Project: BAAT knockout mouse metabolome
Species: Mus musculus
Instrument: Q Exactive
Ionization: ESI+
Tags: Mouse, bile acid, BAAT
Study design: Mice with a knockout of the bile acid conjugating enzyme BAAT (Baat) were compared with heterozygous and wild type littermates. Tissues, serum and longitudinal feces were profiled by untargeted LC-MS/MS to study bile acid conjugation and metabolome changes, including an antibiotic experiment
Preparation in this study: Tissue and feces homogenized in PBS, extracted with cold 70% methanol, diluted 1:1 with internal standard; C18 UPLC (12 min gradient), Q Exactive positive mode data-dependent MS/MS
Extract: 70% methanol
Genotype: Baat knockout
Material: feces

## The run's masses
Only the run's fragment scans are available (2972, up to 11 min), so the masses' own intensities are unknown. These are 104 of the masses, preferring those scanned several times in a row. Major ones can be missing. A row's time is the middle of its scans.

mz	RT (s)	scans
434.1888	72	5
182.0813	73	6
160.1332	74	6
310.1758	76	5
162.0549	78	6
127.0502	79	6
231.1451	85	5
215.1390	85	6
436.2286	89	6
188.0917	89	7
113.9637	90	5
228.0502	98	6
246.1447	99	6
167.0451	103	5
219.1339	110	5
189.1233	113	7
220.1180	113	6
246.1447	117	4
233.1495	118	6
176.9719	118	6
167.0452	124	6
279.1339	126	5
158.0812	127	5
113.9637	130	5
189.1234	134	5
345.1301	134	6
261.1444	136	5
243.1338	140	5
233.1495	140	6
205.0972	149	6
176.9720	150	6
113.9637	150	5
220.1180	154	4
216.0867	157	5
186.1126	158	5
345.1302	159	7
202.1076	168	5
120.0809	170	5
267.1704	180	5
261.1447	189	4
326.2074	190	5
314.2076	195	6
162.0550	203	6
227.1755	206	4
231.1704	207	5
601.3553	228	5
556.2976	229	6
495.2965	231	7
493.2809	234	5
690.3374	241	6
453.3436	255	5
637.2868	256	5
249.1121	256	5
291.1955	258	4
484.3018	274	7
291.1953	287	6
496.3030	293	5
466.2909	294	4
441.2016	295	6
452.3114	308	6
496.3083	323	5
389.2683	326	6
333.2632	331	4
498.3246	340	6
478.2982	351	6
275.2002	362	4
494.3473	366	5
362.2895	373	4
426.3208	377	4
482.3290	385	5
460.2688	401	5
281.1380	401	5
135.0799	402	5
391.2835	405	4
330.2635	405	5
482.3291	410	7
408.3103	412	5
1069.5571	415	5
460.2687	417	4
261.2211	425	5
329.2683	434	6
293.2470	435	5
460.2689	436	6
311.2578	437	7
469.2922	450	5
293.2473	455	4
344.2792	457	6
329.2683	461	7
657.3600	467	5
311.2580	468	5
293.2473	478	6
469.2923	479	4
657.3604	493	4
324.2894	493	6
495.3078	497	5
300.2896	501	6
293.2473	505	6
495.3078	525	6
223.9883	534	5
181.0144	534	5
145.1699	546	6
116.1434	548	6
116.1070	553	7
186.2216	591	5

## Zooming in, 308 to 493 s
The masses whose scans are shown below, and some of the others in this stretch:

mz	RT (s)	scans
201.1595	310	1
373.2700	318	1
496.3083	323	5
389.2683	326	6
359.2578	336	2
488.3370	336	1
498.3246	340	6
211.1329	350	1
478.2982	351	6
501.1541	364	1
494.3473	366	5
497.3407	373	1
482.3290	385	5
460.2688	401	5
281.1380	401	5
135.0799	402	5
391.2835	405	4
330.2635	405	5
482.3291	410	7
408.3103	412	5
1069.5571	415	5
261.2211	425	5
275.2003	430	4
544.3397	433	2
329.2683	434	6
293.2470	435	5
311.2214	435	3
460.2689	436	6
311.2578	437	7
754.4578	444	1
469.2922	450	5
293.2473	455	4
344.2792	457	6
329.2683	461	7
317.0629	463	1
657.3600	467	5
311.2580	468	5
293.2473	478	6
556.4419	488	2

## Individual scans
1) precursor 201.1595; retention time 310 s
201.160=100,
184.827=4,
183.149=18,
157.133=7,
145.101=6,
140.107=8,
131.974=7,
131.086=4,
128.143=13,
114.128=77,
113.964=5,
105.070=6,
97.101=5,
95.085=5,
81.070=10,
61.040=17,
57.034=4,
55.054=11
Ion C10H21N2O2+, likely [M+H]+ of C10H20N2O2; structure open. Estimated probability 0.93.

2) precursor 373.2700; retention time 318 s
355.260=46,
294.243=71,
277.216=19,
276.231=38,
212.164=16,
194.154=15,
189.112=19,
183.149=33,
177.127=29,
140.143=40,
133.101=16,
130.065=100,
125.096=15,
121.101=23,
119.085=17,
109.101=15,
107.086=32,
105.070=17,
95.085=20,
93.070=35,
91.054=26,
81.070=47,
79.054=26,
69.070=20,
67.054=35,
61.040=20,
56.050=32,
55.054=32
C19H37N2O5+ fits the precursor's mass; [M+H]+ of C19H36N2O5. Structure not assigned.

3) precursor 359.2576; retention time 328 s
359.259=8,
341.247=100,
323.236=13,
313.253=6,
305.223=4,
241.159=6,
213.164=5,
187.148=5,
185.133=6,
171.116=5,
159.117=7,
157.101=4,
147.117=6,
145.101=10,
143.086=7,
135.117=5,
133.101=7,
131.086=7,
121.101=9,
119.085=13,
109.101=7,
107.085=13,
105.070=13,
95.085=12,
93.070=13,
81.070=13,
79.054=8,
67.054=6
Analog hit: Deoxycholic acid | CC(CCC(=O)O)C1CCC2C3CCC4CC(O)CCC4(C)C3CC(O)C12C | [M+H-H2O]+ | delta -16.0313 | -CH4. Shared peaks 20, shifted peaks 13. Ion formula C23H35O3+. Treat the relationship as a lead only.

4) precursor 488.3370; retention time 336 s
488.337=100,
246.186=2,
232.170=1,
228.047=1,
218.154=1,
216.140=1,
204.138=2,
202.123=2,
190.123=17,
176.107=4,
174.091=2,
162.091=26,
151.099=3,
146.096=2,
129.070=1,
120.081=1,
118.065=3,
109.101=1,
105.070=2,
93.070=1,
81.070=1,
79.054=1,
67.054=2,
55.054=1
The ion is best explained as C29H46NO5+.

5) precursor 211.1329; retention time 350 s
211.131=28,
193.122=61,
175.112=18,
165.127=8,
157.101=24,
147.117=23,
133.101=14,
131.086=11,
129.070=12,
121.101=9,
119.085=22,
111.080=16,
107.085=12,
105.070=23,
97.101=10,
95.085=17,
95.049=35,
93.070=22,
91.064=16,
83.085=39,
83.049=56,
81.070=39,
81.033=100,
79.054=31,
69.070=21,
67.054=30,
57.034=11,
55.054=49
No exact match. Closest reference: Dodecanedioic acid, O=C(O)CCCCCCCCCCC(=O)O ([M+H-H2O]+ 213.1485), shifted by -2.0157 (-H2). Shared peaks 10, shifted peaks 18. That gives C12H19O3+. The scaffold is a hypothesis.

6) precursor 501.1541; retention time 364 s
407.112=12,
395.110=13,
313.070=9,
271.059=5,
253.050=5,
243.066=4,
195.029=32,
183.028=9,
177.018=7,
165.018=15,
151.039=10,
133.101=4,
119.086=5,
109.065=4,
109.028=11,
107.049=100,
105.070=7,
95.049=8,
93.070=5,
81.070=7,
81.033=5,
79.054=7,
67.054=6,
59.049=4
Ion C29H25O8+, likely [M+H]+ of C29H24O8; structure open. Estimated probability 0.91.
Ranked candidates for C29H24O8 [M+H]+:
- 13% gericudranin D, O=C1c2c(O)c(Cc3ccc(O)cc3)c(O)c(Cc3ccc(O)cc3)c2OC(c2ccc(O)cc2)C1O
- 87% none of these

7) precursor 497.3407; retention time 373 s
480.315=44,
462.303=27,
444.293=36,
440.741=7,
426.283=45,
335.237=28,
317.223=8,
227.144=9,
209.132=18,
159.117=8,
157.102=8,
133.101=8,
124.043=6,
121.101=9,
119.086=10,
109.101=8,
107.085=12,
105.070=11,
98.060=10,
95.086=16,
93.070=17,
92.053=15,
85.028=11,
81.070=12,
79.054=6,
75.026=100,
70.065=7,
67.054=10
Ion formula C27H49N2O4S+; adduct and structure open. Estimated probability 0.98. Class: Steroids and steroid derivatives.

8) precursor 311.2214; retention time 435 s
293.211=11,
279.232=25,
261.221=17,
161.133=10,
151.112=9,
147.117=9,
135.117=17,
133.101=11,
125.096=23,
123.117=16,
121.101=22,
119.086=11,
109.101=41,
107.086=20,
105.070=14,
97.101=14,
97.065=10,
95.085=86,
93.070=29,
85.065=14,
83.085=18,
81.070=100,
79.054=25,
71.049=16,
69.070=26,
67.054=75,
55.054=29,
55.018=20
Ion formula C18H31O4+; adduct and structure open. Estimated probability 1.00.

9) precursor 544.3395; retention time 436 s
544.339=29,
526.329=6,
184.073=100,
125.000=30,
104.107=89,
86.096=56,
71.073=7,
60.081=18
Fragments are those of a lysophosphatidylcholine. Mass fits LPC 20:4, C28H50NO7P, as [M+H]+.

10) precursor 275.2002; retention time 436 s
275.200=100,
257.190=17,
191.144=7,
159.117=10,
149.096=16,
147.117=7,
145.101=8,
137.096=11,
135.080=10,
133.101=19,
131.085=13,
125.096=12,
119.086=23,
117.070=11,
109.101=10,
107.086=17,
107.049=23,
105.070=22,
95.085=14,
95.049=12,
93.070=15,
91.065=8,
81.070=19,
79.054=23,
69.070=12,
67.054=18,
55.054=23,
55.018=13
Ion formula C18H27O2+; adduct and structure open. Estimated probability 1.00.

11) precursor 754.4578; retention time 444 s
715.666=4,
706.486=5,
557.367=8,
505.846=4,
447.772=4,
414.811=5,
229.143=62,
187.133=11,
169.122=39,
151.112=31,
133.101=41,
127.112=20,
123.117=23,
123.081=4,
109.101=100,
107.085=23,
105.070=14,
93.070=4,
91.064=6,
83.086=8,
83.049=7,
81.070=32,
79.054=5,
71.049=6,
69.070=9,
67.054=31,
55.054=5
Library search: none. Candidate ion formulas, none certain: C36H68NO15+ 0.57. The first would be C36H64O15 as [M+NH4]+. Small ions: 169.122 C10H17O2+, 133.101 C10H13+, 109.101 C8H13+, 81.070 C6H9+, 67.054 C5H7+.

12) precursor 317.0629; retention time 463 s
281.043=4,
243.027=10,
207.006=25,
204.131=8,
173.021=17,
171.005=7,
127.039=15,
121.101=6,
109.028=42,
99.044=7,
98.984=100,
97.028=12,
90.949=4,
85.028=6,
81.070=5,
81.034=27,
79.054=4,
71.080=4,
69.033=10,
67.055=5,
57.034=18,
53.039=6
Ion formula C9H18O10P+; adduct and structure open. Estimated probability 1.00.

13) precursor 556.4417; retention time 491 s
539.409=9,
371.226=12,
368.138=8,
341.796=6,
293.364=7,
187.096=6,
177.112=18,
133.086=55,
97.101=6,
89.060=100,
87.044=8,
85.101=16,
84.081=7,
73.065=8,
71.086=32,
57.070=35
Ion formula C28H62NO9+; adduct and structure open. Estimated probability 1.00.

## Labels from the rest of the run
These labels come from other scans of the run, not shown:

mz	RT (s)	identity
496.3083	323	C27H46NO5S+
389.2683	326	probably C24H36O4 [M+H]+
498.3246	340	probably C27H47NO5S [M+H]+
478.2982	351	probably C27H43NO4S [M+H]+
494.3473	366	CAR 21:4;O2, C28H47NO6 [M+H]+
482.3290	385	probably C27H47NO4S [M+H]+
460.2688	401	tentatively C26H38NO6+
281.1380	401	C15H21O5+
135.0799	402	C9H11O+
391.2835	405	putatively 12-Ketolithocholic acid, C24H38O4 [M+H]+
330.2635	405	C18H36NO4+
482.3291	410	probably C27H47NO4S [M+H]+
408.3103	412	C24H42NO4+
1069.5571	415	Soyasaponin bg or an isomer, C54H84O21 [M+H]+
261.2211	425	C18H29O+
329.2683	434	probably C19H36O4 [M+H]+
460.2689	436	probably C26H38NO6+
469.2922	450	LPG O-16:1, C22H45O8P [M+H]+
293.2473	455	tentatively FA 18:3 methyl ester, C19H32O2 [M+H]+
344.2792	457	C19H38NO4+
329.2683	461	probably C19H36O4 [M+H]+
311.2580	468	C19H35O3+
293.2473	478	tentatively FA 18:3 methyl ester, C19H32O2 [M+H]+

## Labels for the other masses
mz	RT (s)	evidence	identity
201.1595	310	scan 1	probably C10H20N2O2 [M+H]+
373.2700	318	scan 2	probably C19H36N2O5 [M+H]+
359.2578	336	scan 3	C23H35O3+
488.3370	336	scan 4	C29H46NO5+
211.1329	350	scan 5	C12H19O3+
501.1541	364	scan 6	probably C29H24O8 [M+H]+
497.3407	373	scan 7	C27H49N2O4S+
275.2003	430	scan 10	C18H27O2+
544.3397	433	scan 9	LPC 20:4, C28H50NO7P [M+H]+
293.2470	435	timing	probably [M+H-2H2O]+ of the molecule that gives 329.2683 (C19H36O4)
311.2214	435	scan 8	C18H31O4+
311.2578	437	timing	probably [M+H-H2O]+ of the molecule that gives 329.2683 (C19H36O4)
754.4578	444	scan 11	unassigned
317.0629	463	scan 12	C9H18O10P+
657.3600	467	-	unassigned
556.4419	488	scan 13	C28H62NO9+

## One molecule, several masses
- At 434 s, 3 masses probably come from one molecule, C19H36O4: 329.2683 [M+H]+, 311.2578 [M+H-H2O]+ and 293.2470 [M+H-2H2O]+.